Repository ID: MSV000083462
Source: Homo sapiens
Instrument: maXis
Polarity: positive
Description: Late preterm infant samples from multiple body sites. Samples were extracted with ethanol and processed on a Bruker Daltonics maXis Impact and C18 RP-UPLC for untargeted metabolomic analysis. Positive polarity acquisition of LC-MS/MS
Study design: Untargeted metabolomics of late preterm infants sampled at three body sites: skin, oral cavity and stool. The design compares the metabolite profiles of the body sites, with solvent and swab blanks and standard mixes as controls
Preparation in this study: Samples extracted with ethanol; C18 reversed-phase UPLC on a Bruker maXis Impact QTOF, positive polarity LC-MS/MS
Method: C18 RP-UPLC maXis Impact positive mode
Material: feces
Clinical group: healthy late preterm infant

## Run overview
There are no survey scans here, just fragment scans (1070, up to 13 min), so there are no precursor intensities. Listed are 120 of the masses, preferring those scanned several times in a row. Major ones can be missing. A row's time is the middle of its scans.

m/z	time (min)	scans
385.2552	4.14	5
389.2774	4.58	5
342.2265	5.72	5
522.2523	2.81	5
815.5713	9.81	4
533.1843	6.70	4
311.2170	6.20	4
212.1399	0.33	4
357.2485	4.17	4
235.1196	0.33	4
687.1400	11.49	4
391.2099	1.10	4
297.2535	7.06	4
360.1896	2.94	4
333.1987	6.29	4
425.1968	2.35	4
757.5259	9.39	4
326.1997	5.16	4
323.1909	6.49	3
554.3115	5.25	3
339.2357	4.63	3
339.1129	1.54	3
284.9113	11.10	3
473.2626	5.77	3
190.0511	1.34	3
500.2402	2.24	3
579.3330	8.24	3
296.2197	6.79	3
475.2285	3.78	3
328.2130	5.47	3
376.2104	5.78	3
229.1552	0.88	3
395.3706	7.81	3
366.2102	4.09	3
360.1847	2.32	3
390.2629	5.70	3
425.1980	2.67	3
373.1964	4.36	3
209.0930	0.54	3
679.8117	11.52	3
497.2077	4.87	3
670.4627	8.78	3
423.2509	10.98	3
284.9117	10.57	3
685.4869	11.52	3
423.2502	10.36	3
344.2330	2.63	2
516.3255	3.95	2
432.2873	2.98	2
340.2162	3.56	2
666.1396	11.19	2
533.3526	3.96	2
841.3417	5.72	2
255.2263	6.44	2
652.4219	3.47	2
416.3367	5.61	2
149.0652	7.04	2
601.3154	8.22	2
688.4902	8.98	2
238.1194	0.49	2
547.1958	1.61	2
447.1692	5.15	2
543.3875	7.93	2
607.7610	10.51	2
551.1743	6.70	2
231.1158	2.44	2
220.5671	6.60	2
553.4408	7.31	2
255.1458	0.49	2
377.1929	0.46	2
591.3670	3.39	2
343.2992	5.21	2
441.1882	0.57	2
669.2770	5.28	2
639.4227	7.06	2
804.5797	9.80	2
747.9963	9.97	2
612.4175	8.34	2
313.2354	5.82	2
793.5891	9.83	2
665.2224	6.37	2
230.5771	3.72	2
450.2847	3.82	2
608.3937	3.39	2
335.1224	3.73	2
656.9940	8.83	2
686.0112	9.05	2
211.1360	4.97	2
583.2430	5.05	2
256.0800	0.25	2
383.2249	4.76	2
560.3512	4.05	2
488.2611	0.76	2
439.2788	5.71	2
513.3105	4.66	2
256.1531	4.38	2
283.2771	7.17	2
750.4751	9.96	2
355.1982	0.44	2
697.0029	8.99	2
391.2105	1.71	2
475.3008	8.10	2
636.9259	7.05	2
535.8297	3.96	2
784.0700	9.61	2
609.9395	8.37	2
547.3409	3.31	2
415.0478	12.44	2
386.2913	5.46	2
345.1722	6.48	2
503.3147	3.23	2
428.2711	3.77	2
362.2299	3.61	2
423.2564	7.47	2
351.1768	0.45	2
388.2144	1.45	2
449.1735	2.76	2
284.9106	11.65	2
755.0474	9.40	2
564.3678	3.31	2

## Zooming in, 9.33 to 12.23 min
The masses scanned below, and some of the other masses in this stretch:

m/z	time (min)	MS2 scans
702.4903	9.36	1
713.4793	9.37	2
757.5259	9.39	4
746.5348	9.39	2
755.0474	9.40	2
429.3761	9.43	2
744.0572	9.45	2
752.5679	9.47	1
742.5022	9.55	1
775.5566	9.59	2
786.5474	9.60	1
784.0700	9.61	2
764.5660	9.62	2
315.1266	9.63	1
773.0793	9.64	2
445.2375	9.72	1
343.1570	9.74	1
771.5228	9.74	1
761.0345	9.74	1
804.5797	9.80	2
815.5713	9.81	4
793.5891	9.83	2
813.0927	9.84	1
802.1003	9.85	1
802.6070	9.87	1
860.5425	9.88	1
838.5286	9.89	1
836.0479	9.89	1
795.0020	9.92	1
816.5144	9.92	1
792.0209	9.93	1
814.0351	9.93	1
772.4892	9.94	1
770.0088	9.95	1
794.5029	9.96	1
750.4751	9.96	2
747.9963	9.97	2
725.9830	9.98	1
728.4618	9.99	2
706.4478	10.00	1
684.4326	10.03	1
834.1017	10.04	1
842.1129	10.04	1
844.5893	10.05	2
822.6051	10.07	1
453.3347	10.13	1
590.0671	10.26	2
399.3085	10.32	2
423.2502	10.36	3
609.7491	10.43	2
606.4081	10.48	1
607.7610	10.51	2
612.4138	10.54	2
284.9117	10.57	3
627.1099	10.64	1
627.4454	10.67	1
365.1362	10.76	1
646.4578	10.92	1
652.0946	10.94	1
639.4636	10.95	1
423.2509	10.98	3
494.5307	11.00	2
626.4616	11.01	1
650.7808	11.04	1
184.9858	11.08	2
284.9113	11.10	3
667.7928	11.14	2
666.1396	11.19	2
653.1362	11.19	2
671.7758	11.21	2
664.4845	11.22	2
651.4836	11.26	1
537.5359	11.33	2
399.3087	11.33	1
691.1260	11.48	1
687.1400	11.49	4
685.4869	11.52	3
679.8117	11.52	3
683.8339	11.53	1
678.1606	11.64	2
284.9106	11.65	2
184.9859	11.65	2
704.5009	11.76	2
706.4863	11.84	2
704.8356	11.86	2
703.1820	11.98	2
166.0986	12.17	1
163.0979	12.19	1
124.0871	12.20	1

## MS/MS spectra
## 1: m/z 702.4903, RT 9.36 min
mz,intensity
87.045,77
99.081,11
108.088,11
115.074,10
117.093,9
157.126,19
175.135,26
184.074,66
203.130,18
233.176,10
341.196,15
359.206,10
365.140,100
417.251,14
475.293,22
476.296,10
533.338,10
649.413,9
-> Fragments with one fitting formula: 117.093 C6H13O2+, 87.045 C4H7O2+.

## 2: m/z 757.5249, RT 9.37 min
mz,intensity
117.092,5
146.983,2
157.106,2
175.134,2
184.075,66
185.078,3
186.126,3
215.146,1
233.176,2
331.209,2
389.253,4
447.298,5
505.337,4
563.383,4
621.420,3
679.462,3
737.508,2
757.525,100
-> Tentative composition C42H75N2NaO6P+. Another ion of the same compound would help confirm this. Estimated probability 0.80.
Assigned peaks: 757.525 C42H75N2NaO6P+ (precursor) | 117.092 C6H13O2+

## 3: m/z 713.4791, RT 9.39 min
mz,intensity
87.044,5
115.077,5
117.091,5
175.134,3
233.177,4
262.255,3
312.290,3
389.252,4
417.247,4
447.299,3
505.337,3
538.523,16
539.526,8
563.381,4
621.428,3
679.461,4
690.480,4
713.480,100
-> Fragments with one fitting formula: 87.044 C4H7O2+.

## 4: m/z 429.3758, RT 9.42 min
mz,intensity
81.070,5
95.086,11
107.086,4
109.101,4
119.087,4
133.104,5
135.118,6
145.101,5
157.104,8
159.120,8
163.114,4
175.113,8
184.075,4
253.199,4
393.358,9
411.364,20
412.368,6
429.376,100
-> Tentatively CCC(CCC(C)C1CCC2C3C(=O)C=C4CC(O)CCC4(C)C3CCC12C)C(C)C or a related isomer (C29H48O2, [M+H]+). Estimated probability 0.51. Class: Steroids and steroid derivatives.
Assigned peaks: 429.376 C29H49O2+ (precursor) | 411.364 C29H47O+ loss of H2O | 175.113 C12H15O+ | 163.114 C11H15O+ | 145.101 C11H13+ | 135.118 C10H15+ | 119.087 C9H11+ | 109.101 C8H13+ | 107.086 C8H11+ | 95.086 C7H11+ | 81.070 C6H9+
Candidates for C29H48O2 [M+H]+, with the chance of each: 34% CCC(CCC(C)C1CCC2C3C(=O)C=C4CC(O)CCC4(C)C3CCC12C)C(C)C | 8% CCC(CCC(C)C1CCC2C3C(C=O)=C4CC(O)CCC4(C)C3CCC12C)C(C)C | 4% Stigmastane-3,6-dione, CCC(CCC(C)C1CCC2C3CC(=O)C4CC(=O)CCC4(C)C3CCC12C)C(C)C | 54% none of these

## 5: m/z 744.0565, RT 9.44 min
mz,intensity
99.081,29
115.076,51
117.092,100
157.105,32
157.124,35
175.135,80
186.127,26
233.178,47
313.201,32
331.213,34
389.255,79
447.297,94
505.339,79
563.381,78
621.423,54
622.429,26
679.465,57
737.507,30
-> Fragments with one fitting formula: 157.124 C9H17O2+.

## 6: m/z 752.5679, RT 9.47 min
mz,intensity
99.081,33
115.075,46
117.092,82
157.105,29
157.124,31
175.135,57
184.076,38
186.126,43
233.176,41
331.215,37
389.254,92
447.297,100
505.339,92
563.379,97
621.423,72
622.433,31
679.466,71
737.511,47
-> Ranked ion formulas (unconfirmed): C43H78NO9+, score 0.18.

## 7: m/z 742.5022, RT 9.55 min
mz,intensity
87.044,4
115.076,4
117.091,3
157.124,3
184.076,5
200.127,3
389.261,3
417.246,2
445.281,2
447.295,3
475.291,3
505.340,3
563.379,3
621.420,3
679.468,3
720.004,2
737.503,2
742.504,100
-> Fragments with one fitting formula: 157.124 C9H17O2+, 87.044 C4H7O2+.

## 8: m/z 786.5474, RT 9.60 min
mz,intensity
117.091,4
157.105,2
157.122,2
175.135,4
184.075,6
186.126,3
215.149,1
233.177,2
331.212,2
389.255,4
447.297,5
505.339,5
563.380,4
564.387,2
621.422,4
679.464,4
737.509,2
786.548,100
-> Tentative composition C44H78NNaO7P+. Another ion of the same compound would help confirm this. Estimated probability 0.75.
Assigned peaks: 786.548 C44H78NNaO7P+ (precursor) | 175.135 C9H19O3+ | 157.122 C9H17O2+ | 117.091 C6H13O2+

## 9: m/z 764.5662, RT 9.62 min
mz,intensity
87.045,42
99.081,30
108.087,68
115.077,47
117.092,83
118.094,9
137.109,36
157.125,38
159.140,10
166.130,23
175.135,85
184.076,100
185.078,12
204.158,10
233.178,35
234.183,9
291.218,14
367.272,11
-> A weak lead: PC O-36:6, C44H78NO7P, [M+H]+. A better scan would help confirm this. Estimated probability 0.59.
Assigned peaks: 204.158 C10H22NO3+ | 175.135 C9H19O3+ | 159.140 C9H19O2+ | 117.092 C6H13O2+ | 115.077 C6H11O2+ | 99.081 C6H11O+ | 87.045 C4H7O2+

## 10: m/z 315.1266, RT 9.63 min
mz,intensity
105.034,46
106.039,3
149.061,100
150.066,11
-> Likely Diethylene glycol dibenzoate, O=C(OCCOCCOC(=O)c1ccccc1)c1ccccc1 or a close isomer (C18H18O5, [M+H]+). Estimated probability 0.89.
Assigned peaks: 149.061 C9H9O2+ loss of C9H10O3 | 105.034 C7H5O+
Candidates for C18H18O5 [M+H]+, with the chance of each: 45% Diethylene glycol dibenzoate, O=C(OCCOCCOC(=O)c1ccccc1)c1ccccc1 | 55% none of these

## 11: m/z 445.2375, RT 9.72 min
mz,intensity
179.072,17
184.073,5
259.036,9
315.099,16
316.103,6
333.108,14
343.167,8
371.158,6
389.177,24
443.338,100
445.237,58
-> Tentative composition C20H39NaO7P+.

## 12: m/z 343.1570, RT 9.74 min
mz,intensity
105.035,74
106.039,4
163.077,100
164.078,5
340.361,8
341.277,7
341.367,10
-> Tentatively Di(propylene glycol) dibenzoate, CC(COCC(C)OC(=O)c1ccccc1)OC(=O)c1ccccc1 (C20H22O5, [M+H]+). Estimated probability 0.60. Class: Benzene and substituted derivatives.
Assigned peaks: 163.077 C10H11O2+ loss of C10H12O3 | 105.035 C7H5O+
Candidates for C20H22O5 [M+H]+, with the chance of each: 60% Di(propylene glycol) dibenzoate, CC(COCC(C)OC(=O)c1ccccc1)OC(=O)c1ccccc1 | 11% 2-(2-benzoyloxypropoxy)propyl benzoate, CC(COC(=O)c1ccccc1)OCC(C)OC(=O)c1ccccc1 | 10% 3-(3-benzoyloxypropoxy)propyl benzoate, O=C(OCCCOCCCOC(=O)c1ccccc1)c1ccccc1 | 9% 2-(1-benzoyloxypropan-2-yloxy)propyl benzoate, CC(COC(=O)c1ccccc1)OC(C)COC(=O)c1ccccc1 | 10% none of these

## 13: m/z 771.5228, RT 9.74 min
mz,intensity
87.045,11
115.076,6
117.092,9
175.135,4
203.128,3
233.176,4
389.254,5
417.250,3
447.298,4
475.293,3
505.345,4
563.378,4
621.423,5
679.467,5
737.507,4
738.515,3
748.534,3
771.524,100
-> Fragments with one fitting formula: 87.045 C4H7O2+.

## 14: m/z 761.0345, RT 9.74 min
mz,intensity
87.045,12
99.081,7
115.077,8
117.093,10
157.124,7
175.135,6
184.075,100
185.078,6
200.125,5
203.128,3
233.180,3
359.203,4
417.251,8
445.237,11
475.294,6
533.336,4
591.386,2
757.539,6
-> Fragments with one fitting formula: 117.093 C6H13O2+, 87.045 C4H7O2+.

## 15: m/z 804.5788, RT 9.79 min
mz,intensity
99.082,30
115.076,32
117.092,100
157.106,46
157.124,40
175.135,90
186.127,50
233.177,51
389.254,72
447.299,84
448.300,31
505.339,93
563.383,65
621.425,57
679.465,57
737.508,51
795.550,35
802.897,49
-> Fragments with one fitting formula: 157.124 C9H17O2+.

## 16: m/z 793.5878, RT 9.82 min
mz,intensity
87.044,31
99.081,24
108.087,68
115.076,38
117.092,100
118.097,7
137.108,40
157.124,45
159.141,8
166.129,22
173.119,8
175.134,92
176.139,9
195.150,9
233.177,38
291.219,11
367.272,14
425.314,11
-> Fragments with one fitting formula: 137.108 C8H13N2+, 87.044 C4H7O2+.

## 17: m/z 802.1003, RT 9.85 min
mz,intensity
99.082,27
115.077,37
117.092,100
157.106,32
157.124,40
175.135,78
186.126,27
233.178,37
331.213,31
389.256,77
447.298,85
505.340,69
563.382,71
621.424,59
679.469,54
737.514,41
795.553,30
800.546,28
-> Fragments with one fitting formula: 115.077 C6H11O2+.

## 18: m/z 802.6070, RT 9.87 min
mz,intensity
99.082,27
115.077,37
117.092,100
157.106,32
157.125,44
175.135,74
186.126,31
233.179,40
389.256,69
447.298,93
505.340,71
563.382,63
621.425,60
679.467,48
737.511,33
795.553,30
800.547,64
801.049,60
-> Fragments with one fitting formula: 157.125 C9H17O2+.

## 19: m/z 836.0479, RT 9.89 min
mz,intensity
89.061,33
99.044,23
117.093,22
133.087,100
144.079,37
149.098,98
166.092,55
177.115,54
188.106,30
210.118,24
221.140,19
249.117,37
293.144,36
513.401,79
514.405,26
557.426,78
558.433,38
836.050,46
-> Fragments with one fitting formula: 117.093 C6H13O2+, 89.061 C4H9O2+. Possible markers: 89.061 (polyethylene glycol unit).

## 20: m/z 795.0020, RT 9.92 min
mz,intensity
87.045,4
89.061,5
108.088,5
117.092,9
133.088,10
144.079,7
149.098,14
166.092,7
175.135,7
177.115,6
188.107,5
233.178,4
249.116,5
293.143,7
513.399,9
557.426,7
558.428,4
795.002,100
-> Fragments with one fitting formula: 89.061 C4H9O2+, 87.045 C4H7O2+. Possible markers: 89.061 (polyethylene glycol unit).

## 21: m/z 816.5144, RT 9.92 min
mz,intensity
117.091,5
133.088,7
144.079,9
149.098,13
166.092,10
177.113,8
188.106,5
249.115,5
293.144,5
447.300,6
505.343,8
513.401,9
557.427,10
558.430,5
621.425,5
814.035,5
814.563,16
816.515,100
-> Unassigned.

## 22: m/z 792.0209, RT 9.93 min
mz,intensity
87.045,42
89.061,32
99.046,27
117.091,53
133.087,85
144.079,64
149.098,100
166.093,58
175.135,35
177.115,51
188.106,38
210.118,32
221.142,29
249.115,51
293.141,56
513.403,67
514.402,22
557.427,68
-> Fragments with one fitting formula: 89.061 C4H9O2+, 87.045 C4H7O2+. Possible markers: 89.061 (polyethylene glycol unit).

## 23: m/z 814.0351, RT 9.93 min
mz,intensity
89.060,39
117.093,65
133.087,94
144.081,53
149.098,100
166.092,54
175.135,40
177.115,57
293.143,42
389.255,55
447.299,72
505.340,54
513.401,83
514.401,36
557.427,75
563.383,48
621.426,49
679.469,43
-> Fragments with one fitting formula: 89.060 C4H9O2+. Possible markers: 89.060 (polyethylene glycol unit).

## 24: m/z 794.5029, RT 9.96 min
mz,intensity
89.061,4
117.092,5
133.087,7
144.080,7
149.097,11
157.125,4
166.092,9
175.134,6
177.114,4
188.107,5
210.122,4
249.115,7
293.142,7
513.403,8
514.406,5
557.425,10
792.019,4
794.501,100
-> Fragments with one fitting formula: 89.061 C4H9O2+. Possible markers: 89.061 (polyethylene glycol unit).

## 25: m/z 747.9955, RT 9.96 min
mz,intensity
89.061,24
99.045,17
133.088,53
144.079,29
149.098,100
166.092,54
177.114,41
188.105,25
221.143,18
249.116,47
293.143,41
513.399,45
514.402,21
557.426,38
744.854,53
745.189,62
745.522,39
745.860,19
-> Fragments with one fitting formula: 89.061 C4H9O2+. Possible markers: 89.061 (polyethylene glycol unit).

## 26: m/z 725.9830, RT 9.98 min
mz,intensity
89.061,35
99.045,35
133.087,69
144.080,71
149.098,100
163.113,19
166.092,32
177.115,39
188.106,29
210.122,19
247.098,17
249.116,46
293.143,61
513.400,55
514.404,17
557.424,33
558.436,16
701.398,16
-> Fragments with one fitting formula: 89.061 C4H9O2+. Possible markers: 89.061 (polyethylene glycol unit).

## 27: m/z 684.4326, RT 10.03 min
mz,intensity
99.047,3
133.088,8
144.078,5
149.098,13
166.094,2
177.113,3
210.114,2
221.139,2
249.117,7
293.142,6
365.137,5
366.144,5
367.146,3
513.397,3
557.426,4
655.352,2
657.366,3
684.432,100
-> Ranked ion formulas (unconfirmed): C36H62NO11+, score 0.22.

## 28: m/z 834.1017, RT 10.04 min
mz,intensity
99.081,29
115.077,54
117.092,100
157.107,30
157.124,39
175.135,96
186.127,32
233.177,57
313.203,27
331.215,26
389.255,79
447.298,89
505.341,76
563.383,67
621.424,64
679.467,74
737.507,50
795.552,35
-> Fragments with one fitting formula: 157.124 C9H17O2+.

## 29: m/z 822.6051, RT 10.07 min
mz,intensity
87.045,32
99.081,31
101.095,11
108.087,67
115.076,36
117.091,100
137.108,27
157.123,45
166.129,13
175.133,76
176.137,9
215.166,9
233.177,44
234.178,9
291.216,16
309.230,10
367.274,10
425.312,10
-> Fragments with one fitting formula: 137.108 C8H13N2+, 87.045 C4H7O2+.

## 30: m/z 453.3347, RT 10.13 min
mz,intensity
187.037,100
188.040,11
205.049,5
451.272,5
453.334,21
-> Tentative composition C28H46NaO3+. Estimated probability 0.58.
Assigned peaks: 453.334 C28H46NaO3+ (precursor) | 187.037 C9H8NaO3+
Candidates for C28H46O3 [M+Na]+, with the chance of each: 11% Cc1c(O)cc2c(c1C=O)OC(C)(CCCC(C)CCCC(C)CCCC(C)C)CC2 | 10% Cc1cc(O)c(C=O)c2c1OC(C)(CCCC(C)CCCC(C)CCCC(C)C)CC2 | 6% CC(=O)c1c(O)ccc2c1OC(C)(CCCC(C)CCCC(C)CCCC(C)C)CC2 | 4% CC(=O)c1cc2c(cc1O)OC(C)(CCCC(C)CCCC(C)CCCC(C)C)CC2 | 69% none of these

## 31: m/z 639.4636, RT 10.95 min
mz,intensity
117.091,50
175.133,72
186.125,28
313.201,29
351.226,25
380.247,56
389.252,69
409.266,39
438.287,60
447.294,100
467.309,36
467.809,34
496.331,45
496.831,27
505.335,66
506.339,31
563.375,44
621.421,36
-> No annotation.

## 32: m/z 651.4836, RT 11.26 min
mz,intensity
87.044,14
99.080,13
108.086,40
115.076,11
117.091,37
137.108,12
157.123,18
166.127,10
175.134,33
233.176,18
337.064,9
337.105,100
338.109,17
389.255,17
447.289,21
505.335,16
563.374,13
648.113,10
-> Fragments with one fitting formula: 137.108 C8H13N2+, 87.044 C4H7O2+.

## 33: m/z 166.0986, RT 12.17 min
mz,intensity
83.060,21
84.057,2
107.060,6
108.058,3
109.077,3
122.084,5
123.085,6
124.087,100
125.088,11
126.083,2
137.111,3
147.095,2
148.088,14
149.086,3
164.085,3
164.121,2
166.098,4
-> Likely formula C8H11N3O ([M+H]+, ion C8H12N3O+). Estimated probability 0.94. Class: Organonitrogen compounds.
Assigned peaks: 166.098 C8H12N3O+ (precursor) | 148.088 C8H10N3+ loss of H2O | 124.087 C6H10N3+ loss of C2H2O | 107.060 C6H7N2+ loss of C2H5NO | 83.060 C4H7N2+ loss of C4H5NO
Candidates for C8H11N3O [M+H]+, with the chance of each: 5% N-(4,6-dimethylpyrimidin-2-yl)acetamide, CC(=O)Nc1nc(C)cc(C)n1 | 5% N-(2,5-dimethylpyrimidin-4-yl)acetamide, CC(=O)Nc1nc(C)ncc1C (in silico) | 90% none of these

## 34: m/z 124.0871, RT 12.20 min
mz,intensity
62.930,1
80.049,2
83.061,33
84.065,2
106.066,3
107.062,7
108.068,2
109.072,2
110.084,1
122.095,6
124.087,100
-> Ion formula C6H10N3+; adduct and structure open. Estimated probability 1.00. Class: Diazines.
Assigned peaks: 124.087 C6H10N3+ (precursor) | 107.062 C6H7N2+ loss of NH3 | 83.061 C4H7N2+ loss of C2H3N | 80.049 C5H6N+ loss of CH4N2

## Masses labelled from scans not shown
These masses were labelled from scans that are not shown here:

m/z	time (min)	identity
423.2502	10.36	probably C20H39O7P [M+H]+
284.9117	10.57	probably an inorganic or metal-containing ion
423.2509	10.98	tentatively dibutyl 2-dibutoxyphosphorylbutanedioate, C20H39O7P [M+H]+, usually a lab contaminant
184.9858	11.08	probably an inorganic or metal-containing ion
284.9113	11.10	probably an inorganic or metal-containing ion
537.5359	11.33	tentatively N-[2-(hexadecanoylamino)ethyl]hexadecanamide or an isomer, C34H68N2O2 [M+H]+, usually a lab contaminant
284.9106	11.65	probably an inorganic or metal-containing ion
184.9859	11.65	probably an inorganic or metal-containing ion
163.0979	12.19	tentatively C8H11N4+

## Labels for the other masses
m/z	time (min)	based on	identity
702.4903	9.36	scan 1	unknown
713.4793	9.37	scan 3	unknown
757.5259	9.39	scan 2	tentatively C42H75N2NaO6P+
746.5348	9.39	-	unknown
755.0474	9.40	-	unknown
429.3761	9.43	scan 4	tentatively CCC(CCC(C)C1CCC2C3C(=O)C=C4CC(O)CCC4(C)C3CCC12C)C(C)C or an isomer, C29H48O2 [M+H]+
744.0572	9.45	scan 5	unknown
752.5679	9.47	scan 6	unknown
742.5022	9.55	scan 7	unknown
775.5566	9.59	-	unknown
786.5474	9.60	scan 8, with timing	probably [M+Na]+ of the molecule that gives 764.5660 (tentatively PC O-36:6)
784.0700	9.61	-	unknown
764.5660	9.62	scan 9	tentatively PC O-36:6, C44H78NO7P [M+H]+
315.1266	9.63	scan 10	likely Diethylene glycol dibenzoate or an isomer, C18H18O5 [M+H]+, usually a lab contaminant
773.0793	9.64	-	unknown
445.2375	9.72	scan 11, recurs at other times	tentatively C20H39NaO7P+ (perhaps background, or a peak's tail)
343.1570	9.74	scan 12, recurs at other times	tentatively Di(propylene glycol) dibenzoate, C20H22O5 [M+H]+, usually a lab contaminant (perhaps background, or a peak's tail)
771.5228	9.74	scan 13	unknown
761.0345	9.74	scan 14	unknown
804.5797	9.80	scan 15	unknown
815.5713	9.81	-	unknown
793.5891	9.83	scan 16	unknown
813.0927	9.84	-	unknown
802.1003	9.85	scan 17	unknown
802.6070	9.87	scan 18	unknown
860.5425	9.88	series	probably a PEG-type polymer or detergent, in a series 44.026 Da apart in neutral mass
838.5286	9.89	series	probably a PEG-type polymer or detergent, in a series 44.026 Da apart in neutral mass
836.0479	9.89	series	probably a PEG-type polymer or detergent, in a series 44.026 Da apart in neutral mass
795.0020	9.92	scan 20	unknown
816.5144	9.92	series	probably a PEG-type polymer or detergent, in a series 44.026 Da apart in neutral mass
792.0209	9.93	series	probably a PEG-type polymer or detergent, in a series 44.026 Da apart in neutral mass
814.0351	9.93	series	probably a PEG-type polymer or detergent, in a series 44.026 Da apart in neutral mass
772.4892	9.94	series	probably a PEG-type polymer or detergent, in a series 44.026 Da apart in neutral mass
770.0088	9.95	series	probably a PEG-type polymer or detergent, in a series 44.026 Da apart in neutral mass
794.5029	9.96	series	probably a PEG-type polymer or detergent, in a series 44.026 Da apart in neutral mass
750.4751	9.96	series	probably a PEG-type polymer or detergent, in a series 44.026 Da apart in neutral mass
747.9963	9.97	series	probably a PEG-type polymer or detergent, in a series 44.026 Da apart in neutral mass
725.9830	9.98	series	probably a PEG-type polymer or detergent, in a series 44.026 Da apart in neutral mass
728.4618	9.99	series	probably a PEG-type polymer or detergent, in a series 44.026 Da apart in neutral mass
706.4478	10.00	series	probably a PEG-type polymer or detergent, in a series 44.026 Da apart in neutral mass
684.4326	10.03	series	probably a PEG-type polymer or detergent, in a series 44.026 Da apart in neutral mass
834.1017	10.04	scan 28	unknown
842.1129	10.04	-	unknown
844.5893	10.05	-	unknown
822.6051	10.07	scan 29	unknown
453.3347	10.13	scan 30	tentatively C28H46NaO3+
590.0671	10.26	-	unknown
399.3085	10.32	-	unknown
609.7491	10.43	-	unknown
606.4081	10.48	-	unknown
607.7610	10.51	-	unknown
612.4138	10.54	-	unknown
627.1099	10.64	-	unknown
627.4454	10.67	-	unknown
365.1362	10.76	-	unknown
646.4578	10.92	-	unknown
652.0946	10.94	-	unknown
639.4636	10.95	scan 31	unknown
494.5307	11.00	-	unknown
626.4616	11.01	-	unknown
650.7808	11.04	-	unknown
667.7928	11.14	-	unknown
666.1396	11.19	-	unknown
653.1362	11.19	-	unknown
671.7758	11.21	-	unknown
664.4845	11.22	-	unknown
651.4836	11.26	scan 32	unknown
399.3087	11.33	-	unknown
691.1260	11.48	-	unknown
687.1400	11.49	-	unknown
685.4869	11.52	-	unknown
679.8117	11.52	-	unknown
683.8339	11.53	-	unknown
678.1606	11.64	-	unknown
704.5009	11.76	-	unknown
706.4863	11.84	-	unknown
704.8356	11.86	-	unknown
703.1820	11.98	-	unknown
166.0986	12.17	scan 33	probably C8H11N3O [M+H]+
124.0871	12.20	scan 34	C6H10N3+

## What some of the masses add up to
- At 9.62 min, 2 masses probably come from one molecule, tentatively PC O-36:6 (C44H78NO7P): 764.5660 [M+H]+ and 786.5474 [M+Na]+.